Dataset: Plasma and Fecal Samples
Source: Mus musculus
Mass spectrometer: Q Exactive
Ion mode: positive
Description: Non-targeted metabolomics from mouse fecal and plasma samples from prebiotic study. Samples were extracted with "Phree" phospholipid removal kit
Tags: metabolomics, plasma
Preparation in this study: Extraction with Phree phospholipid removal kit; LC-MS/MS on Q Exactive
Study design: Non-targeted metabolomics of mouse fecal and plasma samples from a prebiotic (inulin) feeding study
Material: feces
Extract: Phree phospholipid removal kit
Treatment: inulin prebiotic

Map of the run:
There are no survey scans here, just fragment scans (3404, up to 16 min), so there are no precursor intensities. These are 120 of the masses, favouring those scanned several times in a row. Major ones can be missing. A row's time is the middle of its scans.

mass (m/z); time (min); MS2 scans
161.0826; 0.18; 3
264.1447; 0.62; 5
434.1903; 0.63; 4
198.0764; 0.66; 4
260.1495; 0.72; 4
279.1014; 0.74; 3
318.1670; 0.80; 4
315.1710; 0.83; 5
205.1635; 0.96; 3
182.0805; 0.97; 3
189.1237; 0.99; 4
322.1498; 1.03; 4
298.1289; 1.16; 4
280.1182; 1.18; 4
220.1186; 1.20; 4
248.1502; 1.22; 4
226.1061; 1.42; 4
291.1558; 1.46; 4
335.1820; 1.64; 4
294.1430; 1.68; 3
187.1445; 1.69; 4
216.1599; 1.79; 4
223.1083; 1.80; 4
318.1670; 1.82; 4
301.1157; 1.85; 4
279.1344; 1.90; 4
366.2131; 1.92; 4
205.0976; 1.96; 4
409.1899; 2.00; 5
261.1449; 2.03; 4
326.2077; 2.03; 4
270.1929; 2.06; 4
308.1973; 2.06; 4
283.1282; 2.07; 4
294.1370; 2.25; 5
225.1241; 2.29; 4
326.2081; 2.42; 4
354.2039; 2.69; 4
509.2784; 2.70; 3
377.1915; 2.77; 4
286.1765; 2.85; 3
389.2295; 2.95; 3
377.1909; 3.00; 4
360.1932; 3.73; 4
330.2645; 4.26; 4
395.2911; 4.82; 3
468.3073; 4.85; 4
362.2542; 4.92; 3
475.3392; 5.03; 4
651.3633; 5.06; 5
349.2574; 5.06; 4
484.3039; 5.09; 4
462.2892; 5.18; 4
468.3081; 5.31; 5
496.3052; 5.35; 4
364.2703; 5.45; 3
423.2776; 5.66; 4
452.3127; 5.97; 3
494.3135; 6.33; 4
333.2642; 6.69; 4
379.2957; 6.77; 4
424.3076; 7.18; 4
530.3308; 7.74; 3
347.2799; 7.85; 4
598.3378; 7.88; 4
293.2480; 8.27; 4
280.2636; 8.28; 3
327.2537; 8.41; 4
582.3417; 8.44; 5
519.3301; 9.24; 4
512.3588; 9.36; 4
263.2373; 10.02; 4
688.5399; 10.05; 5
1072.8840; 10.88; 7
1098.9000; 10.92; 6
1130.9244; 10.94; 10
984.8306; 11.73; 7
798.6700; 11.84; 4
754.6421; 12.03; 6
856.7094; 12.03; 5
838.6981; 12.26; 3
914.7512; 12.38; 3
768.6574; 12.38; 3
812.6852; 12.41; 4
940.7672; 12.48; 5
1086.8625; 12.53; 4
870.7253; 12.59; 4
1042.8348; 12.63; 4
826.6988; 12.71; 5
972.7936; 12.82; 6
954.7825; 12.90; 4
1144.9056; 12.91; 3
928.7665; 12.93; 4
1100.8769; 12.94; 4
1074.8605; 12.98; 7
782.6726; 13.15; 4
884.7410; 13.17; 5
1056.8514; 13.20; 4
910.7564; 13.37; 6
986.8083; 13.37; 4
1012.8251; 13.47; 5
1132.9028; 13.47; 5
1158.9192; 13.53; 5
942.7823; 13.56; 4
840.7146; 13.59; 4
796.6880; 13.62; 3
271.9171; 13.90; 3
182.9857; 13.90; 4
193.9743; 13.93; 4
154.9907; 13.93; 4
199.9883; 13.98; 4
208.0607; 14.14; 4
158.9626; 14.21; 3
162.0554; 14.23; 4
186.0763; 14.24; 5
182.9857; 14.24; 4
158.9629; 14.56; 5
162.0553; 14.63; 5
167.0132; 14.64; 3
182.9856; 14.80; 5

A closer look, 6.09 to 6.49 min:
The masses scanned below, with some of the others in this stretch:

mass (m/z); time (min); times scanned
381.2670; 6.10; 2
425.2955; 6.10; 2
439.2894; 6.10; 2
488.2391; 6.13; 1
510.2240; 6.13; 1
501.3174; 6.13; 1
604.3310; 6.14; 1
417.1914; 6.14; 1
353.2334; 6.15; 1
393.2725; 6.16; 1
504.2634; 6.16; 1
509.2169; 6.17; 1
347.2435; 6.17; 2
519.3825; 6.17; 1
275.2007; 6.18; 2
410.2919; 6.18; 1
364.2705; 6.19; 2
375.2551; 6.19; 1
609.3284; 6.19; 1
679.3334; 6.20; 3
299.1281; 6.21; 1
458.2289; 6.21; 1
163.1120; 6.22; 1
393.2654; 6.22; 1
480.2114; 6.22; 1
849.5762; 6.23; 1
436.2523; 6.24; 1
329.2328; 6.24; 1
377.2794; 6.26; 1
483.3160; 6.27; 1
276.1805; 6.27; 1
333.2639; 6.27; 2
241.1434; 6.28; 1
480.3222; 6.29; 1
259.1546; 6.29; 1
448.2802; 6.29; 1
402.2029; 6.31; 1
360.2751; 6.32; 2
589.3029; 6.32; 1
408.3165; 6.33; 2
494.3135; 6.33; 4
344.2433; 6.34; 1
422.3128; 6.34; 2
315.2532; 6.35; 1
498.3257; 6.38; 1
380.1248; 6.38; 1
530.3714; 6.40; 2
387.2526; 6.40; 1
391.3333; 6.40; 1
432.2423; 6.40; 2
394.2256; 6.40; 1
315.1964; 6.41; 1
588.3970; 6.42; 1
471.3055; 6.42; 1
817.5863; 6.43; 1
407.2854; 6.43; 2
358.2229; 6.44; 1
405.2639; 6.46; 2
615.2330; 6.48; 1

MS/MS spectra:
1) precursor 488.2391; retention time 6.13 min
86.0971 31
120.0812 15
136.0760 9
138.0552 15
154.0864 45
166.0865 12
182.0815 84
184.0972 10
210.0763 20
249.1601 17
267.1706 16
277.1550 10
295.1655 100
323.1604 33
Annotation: Fragments with one fitting formula: 120.0812 C8H10N+, 86.0971 C5H12N+. Commonly read as 86.0971 (leucine or isoleucine immonium), though other structures fit. Formula candidates: C25H34N3O7+, score 0.49. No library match.

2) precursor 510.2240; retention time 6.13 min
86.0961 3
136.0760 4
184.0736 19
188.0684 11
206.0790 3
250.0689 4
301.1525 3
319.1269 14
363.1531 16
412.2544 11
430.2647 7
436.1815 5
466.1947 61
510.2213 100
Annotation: Fragments with one fitting formula: 136.0760 C8H10NO+, 86.0961 C5H12N+. Formula: undetermined. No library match.

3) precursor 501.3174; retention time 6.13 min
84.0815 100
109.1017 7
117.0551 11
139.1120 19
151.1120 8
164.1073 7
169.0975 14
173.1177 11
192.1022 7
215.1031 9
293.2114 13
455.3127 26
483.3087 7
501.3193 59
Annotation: Formula C25H44N2O8 ([M+H]+), rings plus double bonds: 5. No structure assigned.
Peak formulas, by exact mass: 501.3193 = C25H45N2O8+ (precursor); 483.3087 = C25H43N2O7+ loss of H2O; 455.3127 = C24H43N2O6+ loss of CH2O2; 293.2114 = C18H29O3+; 215.1031 = C9H15N2O4+; 192.1022 = C11H14NO2+; 173.1177 = C9H17O3+; 169.0975 = C8H13N2O2+; 164.1073 = C10H14NO+; 151.1120 = C10H15O+; 139.1120 = C9H15O+; 117.0551 = C5H9O3+; 109.1017 = C8H13+; 84.0815 = C5H10N+

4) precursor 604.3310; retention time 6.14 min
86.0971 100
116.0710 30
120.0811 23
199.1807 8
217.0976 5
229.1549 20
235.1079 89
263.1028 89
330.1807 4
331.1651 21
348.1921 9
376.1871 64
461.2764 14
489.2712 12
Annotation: Likely formula C30H45N5O8 ([M+H]+, ion C30H46N5O8+). Class: Polypeptides.
Peak formulas, by exact mass: 489.2712 = C25H37N4O6+; 461.2764 = C24H37N4O5+; 376.1871 = C19H26N3O5+; 348.1921 = C18H26N3O4+; 331.1651 = C18H23N2O4+; 263.1028 = C13H15N2O4+; 235.1079 = C12H15N2O3+; 229.1549 = C11H21N2O3+; 217.0976 = C12H13N2O2+; 199.1807 = C11H23N2O+; 120.0811 = C8H10N+; 116.0710 = C5H10NO2+; 86.0971 = C5H12N+

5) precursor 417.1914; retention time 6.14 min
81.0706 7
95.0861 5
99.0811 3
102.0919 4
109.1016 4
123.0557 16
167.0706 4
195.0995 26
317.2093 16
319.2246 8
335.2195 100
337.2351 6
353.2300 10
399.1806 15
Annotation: Likely formula C18H34O7S ([M+Na]+, ion C18H34NaO7S+). Another ion of the same compound would help confirm this.
Peak formulas, by exact mass: 399.1806 = C18H32NaO6S+ loss of H2O; 353.2300 = C18H34NaO5+ loss of O2S; 337.2351 = C18H34NaO4+ loss of SO3; 335.2195 = C18H32NaO4+ loss of H2O3S; 319.2246 = C18H32NaO3+ loss of H2O4S; 195.0995 = C9H16NaO3+; 95.0861 = C7H11+; 81.0706 = C6H9+

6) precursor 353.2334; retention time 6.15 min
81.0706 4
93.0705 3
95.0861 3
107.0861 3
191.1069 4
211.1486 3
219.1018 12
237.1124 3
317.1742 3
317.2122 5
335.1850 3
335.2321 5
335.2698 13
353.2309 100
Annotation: Ion formula probably C20H33O5+. Another ion of the same compound would help confirm this.
Peak formulas, by exact mass: 353.2309 = C20H33O5+ (precursor); 317.2122 = C20H29O3+ loss of 2 H2O; 237.1124 = C13H17O4+; 191.1069 = C12H15O2+; 107.0861 = C8H11+; 95.0861 = C7H11+; 93.0705 = C7H9+; 81.0706 = C6H9+

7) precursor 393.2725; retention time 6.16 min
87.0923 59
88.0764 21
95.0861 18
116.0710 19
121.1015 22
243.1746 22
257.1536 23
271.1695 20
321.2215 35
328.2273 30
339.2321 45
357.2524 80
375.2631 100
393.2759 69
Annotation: Ion formula probably C22H37N2O4+.
Peak formulas, by exact mass: 393.2759 = C22H37N2O4+ (precursor); 375.2631 = C22H35N2O3+ loss of H2O; 328.2273 = C21H30NO2+; 243.1746 = C17H23O+; 121.1015 = C9H13+; 116.0710 = C5H10NO2+; 95.0861 = C7H11+; 88.0764 = C4H10NO+; 87.0923 = C4H11N2+

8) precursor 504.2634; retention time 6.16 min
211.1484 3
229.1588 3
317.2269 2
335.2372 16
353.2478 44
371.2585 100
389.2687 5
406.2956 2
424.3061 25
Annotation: Ion formula probably C24H42NO8S+.

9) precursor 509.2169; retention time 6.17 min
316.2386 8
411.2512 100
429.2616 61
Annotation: Likely formula C24H38O8S ([M+Na]+, ion C24H38NaO8S+). Class: Steroids and steroid derivatives.
Chance of each structure for C24H38O8S [M+Na]+: CC(CCC(=O)O)C1CCC2C3C(OS(=O)(=O)O)CC4CC(=O)CCC4(C)C3CC(O)C12C 6%; CC(CCC(=O)O)C1CCC2C3C(O)C=C4CC(OS(=O)(=O)O)CCC4(C)C3CC(O)C12C (in silico) 4%; other 90%
Peak formulas, by exact mass: 429.2616 = C24H38NaO5+ loss of SO3; 411.2512 = C24H36NaO4+ loss of H2O4S

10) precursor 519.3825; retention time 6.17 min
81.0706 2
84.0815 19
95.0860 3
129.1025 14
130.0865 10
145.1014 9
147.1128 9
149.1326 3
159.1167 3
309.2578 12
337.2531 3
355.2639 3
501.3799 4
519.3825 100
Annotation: Composition C30H51N2O5+; not identified further.
Peak formulas, by exact mass: 519.3825 = C30H51N2O5+ (precursor); 355.2639 = C24H35O2+; 309.2578 = C23H33+; 159.1167 = C12H15+; 149.1326 = C11H17+; 147.1128 = C6H15N2O2+; 145.1014 = C11H13+; 130.0865 = C6H12NO2+; 129.1025 = C6H13N2O+; 95.0860 = C7H11+; 84.0815 = C5H10N+; 81.0706 = C6H9+

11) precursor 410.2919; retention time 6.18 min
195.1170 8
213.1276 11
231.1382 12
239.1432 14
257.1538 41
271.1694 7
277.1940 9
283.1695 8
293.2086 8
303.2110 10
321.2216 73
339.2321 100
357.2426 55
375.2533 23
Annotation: Likely formula C23H36O5 ([M+NH4]+, ion C23H40NO5+). Class: Steroids and steroid derivatives.
Chance of each structure for C23H36O5 [M+NH4]+: CC(CC(=O)O)C1CCC2C3C(=O)CC4CC(O)CCC4(C)C3CC(O)C12C 48%; CC12CCC(O)CC1CC(=O)C1C2CC(O)C2(C)C(CCCC(=O)O)CCC12 5%; CC(CCC(=O)O)C1CCC2C3C(O)CC4CC(O)CCC4(C)C3CC3OC312 4%; other 43%
Peak formulas, by exact mass: 375.2533 = C23H35O4+ loss of H2O + NH3; 357.2426 = C23H33O3+ loss of 2 H2O + NH3; 339.2321 = C23H31O2+; 321.2216 = C23H29O+; 213.1276 = C15H17O+; 195.1170 = C15H15+

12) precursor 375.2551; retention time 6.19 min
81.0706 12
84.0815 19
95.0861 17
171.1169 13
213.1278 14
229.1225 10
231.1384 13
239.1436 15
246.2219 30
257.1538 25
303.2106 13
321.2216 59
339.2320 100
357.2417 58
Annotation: Comes out with scan 11, and the two masses fit one molecule, C23H36O5, as [M+NH4]+ there and [M+H-H2O]+ here. Without that clue: Fragments with one fitting formula: 171.1169 C13H15+, 95.0861 C7H11+, 84.0815 C5H10N+, 81.0706 C6H9+. Commonly read as 84.0815 (lysine or pipecolate immonium), though other structures fit. Formula: undetermined. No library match.

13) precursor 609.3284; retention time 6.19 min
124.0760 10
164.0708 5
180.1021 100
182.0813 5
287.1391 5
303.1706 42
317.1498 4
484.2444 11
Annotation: Likely formula C33H44N4O7 ([M+H]+, ion C33H45N4O7+). Class: Tetrapyrroles and derivatives.
Peak formulas, by exact mass: 484.2444 = C26H34N3O6+; 317.1498 = C17H21N2O4+; 303.1706 = C17H23N2O3+; 287.1391 = C16H19N2O3+; 182.0813 = C9H12NO3+; 180.1021 = C10H14NO2+; 164.0708 = C9H10NO2+; 124.0760 = C7H10NO+

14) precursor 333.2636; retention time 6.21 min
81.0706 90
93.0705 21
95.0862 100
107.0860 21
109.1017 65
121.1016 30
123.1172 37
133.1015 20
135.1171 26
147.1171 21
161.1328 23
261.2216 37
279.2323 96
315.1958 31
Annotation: Likely formula C18H36O5 ([M+H]+, ion C18H37O5+). Class: Fatty Acyls.
Peak formulas, by exact mass: 279.2323 = C18H31O2+ loss of 3 H2O; 261.2216 = C18H29O+; 161.1328 = C12H17+; 147.1171 = C11H15+; 135.1171 = C10H15+; 133.1015 = C10H13+; 123.1172 = C9H15+; 121.1016 = C9H13+; 109.1017 = C8H13+; 107.0860 = C8H11+; 95.0862 = C7H11+; 93.0705 = C7H9+; 81.0706 = C6H9+

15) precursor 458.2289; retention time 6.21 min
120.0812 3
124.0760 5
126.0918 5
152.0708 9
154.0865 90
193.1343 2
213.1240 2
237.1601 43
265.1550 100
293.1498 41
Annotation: Formula candidates: C24H32N3O6+, score 0.75. The first would be C24H31N3O6 as [M+H]+. If C24H32N3O6+: assigned ions: 293.1498 C15H21N2O4+, 265.1550 C14H21N2O3+, 237.1601 C13H21N2O2+, 154.0865 C8H12NO2+, 152.0708 C8H10NO2+, 126.0918 C7H12NO+, 124.0760 C7H10NO+. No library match.

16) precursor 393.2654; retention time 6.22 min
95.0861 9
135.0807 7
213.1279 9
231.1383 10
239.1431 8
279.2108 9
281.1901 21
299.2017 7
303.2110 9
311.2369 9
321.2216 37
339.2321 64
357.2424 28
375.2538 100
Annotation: Elutes with scan 11, and the two masses fit one molecule, C23H36O5, as [M+NH4]+ there and [M+H]+ here. That would make the ion C23H37O5+.
Chance of each structure for C23H36O5 [M+H]+: CC(CC(=O)O)C1CCC2C3C(=O)CC4CC(O)CCC4(C)C3CC(O)C12C 17%; 20,22-dihydrodigoxigenin, CC12CCC(O)CC1CCC1C2CC(O)C2(C)C(C3COC(=O)C3)CCC12O 12%; other 71%
Peak formulas, by exact mass: 375.2538 = C23H35O4+ loss of H2O; 357.2424 = C23H33O3+ loss of 2 H2O; 339.2321 = C23H31O2+ loss of 3 H2O; 321.2216 = C23H29O+; 311.2369 = C22H31O+; 303.2110 = C23H27+; 299.2017 = C20H27O2+; 281.1901 = C20H25O+; 279.2108 = C21H27+; 231.1383 = C15H19O2+; 213.1279 = C15H17O+; 135.0807 = C9H11O+; 95.0861 = C7H11+

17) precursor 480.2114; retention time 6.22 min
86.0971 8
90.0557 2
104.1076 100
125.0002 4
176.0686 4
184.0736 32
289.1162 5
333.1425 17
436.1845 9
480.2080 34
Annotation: Fragments with one fitting formula: 104.1076 C5H14NO+, 86.0971 C5H12N+. Commonly read as 104.1076 (choline), though other structures fit. Formula candidates: C24H31N3NaO6+, score 0.11. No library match.

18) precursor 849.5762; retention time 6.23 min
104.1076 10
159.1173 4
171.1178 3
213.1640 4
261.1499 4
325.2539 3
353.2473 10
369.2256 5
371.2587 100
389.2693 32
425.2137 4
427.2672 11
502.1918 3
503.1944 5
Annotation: Composition C48H81O12+; not identified further.
Peak formulas, by exact mass: 389.2693 = C24H37O4+; 371.2587 = C24H35O3+; 353.2473 = C24H33O2+; 261.1499 = C16H21O3+; 213.1640 = C16H21+; 159.1173 = C12H15+

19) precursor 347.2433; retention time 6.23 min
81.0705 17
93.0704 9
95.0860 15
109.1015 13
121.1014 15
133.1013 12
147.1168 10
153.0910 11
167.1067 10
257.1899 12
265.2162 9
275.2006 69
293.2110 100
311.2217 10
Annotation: Likely formula C18H34O6 ([M+H]+, ion C18H35O6+). Class: Fatty Acyls.
Peak formulas, by exact mass: 311.2217 = C18H31O4+ loss of 2 H2O; 293.2110 = C18H29O3+ loss of 3 H2O; 275.2006 = C18H27O2+; 265.2162 = C17H29O2+; 257.1899 = C18H25O+; 167.1067 = C10H15O2+; 153.0910 = C9H13O2+; 147.1168 = C11H15+; 133.1013 = C10H13+; 121.1014 = C9H13+; 109.1015 = C8H13+; 95.0860 = C7H11+; 93.0704 = C7H9+; 81.0705 = C6H9+

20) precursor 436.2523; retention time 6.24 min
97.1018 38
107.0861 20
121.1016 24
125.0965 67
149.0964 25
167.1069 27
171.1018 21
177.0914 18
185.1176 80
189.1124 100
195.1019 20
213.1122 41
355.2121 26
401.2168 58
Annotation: Likely formula C20H34O9 ([M+NH4]+, ion C20H38NO9+).
Peak formulas, by exact mass: 401.2168 = C20H33O8+ loss of H2O + NH3; 355.2121 = C19H31O6+; 213.1122 = C11H17O4+; 195.1019 = C11H15O3+; 189.1124 = C9H17O4+; 185.1176 = C10H17O3+; 177.0914 = C11H13O2+; 171.1018 = C9H15O3+; 167.1069 = C10H15O2+; 149.0964 = C10H13O+; 125.0965 = C8H13O+; 121.1016 = C9H13+; 107.0861 = C8H11+; 97.1018 = C7H13+

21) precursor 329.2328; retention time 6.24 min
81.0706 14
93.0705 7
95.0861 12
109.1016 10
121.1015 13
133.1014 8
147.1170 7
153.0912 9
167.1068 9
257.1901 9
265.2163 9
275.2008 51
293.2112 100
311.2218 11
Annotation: Composition C18H33O5+; not identified further. Class: Fatty Acyls.
Peak formulas, by exact mass: 311.2218 = C18H31O4+ loss of H2O; 293.2112 = C18H29O3+ loss of 2 H2O; 275.2008 = C18H27O2+ loss of 3 H2O; 265.2163 = C17H29O2+ loss of CH2O2 + H2O; 257.1901 = C18H25O+; 167.1068 = C10H15O2+; 153.0912 = C9H13O2+; 147.1170 = C11H15+; 133.1014 = C10H13+; 121.1015 = C9H13+; 109.1016 = C8H13+; 95.0861 = C7H11+; 93.0705 = C7H9+; 81.0706 = C6H9+

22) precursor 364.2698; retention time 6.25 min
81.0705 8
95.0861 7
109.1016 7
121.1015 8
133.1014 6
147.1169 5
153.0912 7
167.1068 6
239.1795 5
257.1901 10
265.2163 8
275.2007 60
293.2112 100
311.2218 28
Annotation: Comes out with scan 19, and together they fit one molecule, C18H34O6, as [M+H]+ there and [M+NH4]+ here. The ion is then C18H38NO6+.
Peak formulas, by exact mass: 311.2218 = C18H31O4+ loss of 2 H2O + NH3; 293.2112 = C18H29O3+; 275.2007 = C18H27O2+; 265.2163 = C17H29O2+; 167.1068 = C10H15O2+; 153.0912 = C9H13O2+; 147.1169 = C11H15+; 133.1014 = C10H13+; 121.1015 = C9H13+; 109.1016 = C8H13+; 95.0861 = C7H11+; 81.0705 = C6H9+

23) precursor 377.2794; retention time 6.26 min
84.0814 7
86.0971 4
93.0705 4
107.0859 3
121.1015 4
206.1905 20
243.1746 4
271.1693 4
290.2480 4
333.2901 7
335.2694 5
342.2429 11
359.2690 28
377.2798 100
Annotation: Likely formula C22H36N2O3 ([M+H]+, ion C22H37N2O3+).
Peak formulas, by exact mass: 377.2798 = C22H37N2O3+ (precursor); 359.2690 = C22H35N2O2+ loss of H2O; 342.2429 = C22H32NO2+ loss of H2O + NH3; 335.2694 = C20H35N2O2+ loss of C2H2O; 333.2901 = C21H37N2O+ loss of CO2; 290.2480 = C19H32NO+ loss of C3H5NO2; 243.1746 = C17H23O+; 206.1905 = C14H24N+; 121.1015 = C9H13+; 107.0859 = C8H11+; 93.0705 = C7H9+; 86.0971 = C5H12N+; 84.0814 = C5H10N+

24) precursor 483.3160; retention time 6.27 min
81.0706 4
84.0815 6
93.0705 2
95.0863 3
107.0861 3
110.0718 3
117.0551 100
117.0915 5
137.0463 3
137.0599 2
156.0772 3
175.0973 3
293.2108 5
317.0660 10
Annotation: Fragments with one fitting formula: 117.0551 C5H9O3+, 84.0815 C5H10N+. Formula: undetermined. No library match.

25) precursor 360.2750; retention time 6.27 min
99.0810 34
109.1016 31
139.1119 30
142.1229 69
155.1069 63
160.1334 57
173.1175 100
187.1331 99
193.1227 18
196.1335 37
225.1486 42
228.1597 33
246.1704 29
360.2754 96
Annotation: Likely formula C19H37NO5 ([M+H]+, ion C19H38NO5+).
Peak formulas, by exact mass: 360.2754 = C19H38NO5+ (precursor); 246.1704 = C12H24NO4+; 228.1597 = C12H22NO3+; 196.1335 = C11H18NO2+; 193.1227 = C12H17O2+; 187.1331 = C10H19O3+; 173.1175 = C9H17O3+; 160.1334 = C8H18NO2+; 155.1069 = C9H15O2+; 142.1229 = C8H16NO+; 139.1119 = C9H15O+; 109.1016 = C8H13+; 99.0810 = C6H11O+

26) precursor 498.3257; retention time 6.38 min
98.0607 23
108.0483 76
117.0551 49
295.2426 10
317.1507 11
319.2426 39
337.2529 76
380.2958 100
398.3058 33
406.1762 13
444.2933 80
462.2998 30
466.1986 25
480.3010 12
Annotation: [M+H]+ of C27H47NO5S; best candidate, uncertain: CC(CCC(=O)NCCS(C)=O)C1CCC2C3C(O)CC4CC(O)CCC4(C)C3CC(O)C12C. Class: Steroids and steroid derivatives.
Chance of each structure for C27H47NO5S [M+H]+: CC(CCC(=O)NCCS(C)=O)C1CCC2C3C(O)CC4CC(O)CCC4(C)C3CC(O)C12C 56%; other 44%
Peak formulas, by exact mass: 444.2933 = C27H42NO2S+ loss of 3 H2O; 398.3058 = C26H40NO2+; 380.2958 = C26H38NO+; 337.2529 = C24H33O+; 319.2426 = C24H31+; 117.0551 = C5H9O3+; 108.0483 = C3H10NOS+; 98.0607 = C5H8NO+

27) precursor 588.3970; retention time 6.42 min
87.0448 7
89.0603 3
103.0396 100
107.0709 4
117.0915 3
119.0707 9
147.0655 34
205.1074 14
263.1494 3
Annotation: Ion formula probably C27H58NO12+.
Peak formulas, by exact mass: 205.1074 = C9H17O5+; 147.0655 = C6H11O4+; 119.0707 = C5H11O3+; 107.0709 = C4H11O3+; 103.0396 = C4H7O3+; 87.0448 = C4H7O2+

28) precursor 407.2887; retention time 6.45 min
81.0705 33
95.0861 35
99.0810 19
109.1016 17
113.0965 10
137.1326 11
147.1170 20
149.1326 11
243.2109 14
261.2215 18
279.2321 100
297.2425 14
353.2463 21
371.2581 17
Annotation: Fragments with one fitting formula: 149.1326 C11H17+, 147.1170 C11H15+, 137.1326 C10H17+, 113.0965 C7H13O+, 109.1016 C8H13+, 99.0810 C6H11O+, 95.0861 C7H11+, 81.0705 C6H9+. Formula: undetermined. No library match.

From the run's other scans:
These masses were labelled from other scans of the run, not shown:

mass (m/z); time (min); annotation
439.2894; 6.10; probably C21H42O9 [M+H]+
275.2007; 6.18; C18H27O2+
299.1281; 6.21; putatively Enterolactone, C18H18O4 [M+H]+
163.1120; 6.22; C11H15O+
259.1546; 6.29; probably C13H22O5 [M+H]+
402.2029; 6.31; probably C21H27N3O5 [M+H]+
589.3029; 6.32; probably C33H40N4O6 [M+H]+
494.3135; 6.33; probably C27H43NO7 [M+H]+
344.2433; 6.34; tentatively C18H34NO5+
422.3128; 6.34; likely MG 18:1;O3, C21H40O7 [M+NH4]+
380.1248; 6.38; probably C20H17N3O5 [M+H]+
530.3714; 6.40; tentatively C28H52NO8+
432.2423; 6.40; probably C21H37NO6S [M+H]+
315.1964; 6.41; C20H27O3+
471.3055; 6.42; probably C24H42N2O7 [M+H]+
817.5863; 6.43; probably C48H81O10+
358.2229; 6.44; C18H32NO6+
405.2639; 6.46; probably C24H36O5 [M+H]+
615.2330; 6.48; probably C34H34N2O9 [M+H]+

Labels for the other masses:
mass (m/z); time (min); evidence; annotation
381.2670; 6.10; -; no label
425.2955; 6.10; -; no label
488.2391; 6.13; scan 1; no label
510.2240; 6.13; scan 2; no label
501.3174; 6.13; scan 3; probably C25H44N2O8 [M+H]+
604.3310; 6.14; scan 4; probably C30H45N5O8 [M+H]+
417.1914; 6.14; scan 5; probably C18H34O7S [M+Na]+
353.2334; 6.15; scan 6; tentatively C20H33O5+
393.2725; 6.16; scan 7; tentatively C22H37N2O4+
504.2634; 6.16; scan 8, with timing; probably [M+NH4]+ of the molecule that gives 509.2169 (C24H38O8S)
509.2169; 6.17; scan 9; probably C24H38O8S [M+Na]+
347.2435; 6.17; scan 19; probably C18H34O6 [M+H]+
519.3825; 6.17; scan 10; C30H51N2O5+
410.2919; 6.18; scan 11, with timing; probably [M+NH4]+ of the molecule that gives 393.2654 (C23H36O5)
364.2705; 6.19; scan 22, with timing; probably [M+NH4]+ of the molecule that gives 347.2435 (C18H34O6)
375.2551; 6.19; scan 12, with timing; probably [M+H-H2O]+ of the molecule that gives 393.2654 (C23H36O5)
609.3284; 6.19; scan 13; probably C33H44N4O7 [M+H]+
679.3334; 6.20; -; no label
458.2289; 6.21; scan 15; no label
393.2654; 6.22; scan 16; probably C23H36O5 [M+H]+
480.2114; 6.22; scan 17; no label
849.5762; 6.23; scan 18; C48H81O12+
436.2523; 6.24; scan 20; probably C20H34O9 [M+NH4]+
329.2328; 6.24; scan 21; C18H33O5+
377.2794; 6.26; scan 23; probably C22H36N2O3 [M+H]+
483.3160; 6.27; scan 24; no label
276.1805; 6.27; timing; probably [M+NH4]+ of the molecule that gives 259.1546 (C13H22O5)
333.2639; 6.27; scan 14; probably C18H36O5 [M+H]+
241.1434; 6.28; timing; probably [M+H-H2O]+ of the molecule that gives 259.1546 (C13H22O5)
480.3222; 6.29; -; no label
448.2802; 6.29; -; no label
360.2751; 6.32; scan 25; probably C19H37NO5 [M+H]+
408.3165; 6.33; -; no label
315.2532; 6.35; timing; probably [M+H-H2O]+ of the molecule that gives 333.2639 (C18H36O5)
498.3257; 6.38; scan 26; tentatively CC(CCC(=O)NCCS(C)=O)C1CCC2C3C(O)CC4CC(O)CCC4(C)C3CC(O)C12C, C27H47NO5S [M+H]+
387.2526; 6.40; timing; probably [M+H-H2O]+ of the molecule that gives 405.2639 (C24H36O5)
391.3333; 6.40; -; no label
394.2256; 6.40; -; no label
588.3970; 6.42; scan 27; tentatively C27H58NO12+
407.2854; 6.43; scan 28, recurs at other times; no label (perhaps background, or a peak's tail)

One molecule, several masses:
- At 6.17 min, 2 masses probably come from one molecule, C24H38O8S: 509.2169 [M+Na]+ and 504.2634 [M+NH4]+.
- At 6.17 min, 2 masses probably come from one molecule, C18H34O6: 347.2435 [M+H]+ and 364.2705 [M+NH4]+.
- At 6.22 min, 3 masses probably come from one molecule, C23H36O5: 393.2654 [M+H]+, 410.2919 [M+NH4]+ and 375.2551 [M+H-H2O]+.
- At 6.27 min, 2 masses probably come from one molecule, C18H36O5: 333.2639 [M+H]+ and 315.2532 [M+H-H2O]+.
- At 6.29 min, 3 masses probably come from one molecule, C13H22O5: 259.1546 [M+H]+, 276.1805 [M+NH4]+ and 241.1434 [M+H-H2O]+.
- At 6.46 min, 2 masses probably come from one molecule, C24H36O5: 405.2639 [M+H]+ and 387.2526 [M+H-H2O]+.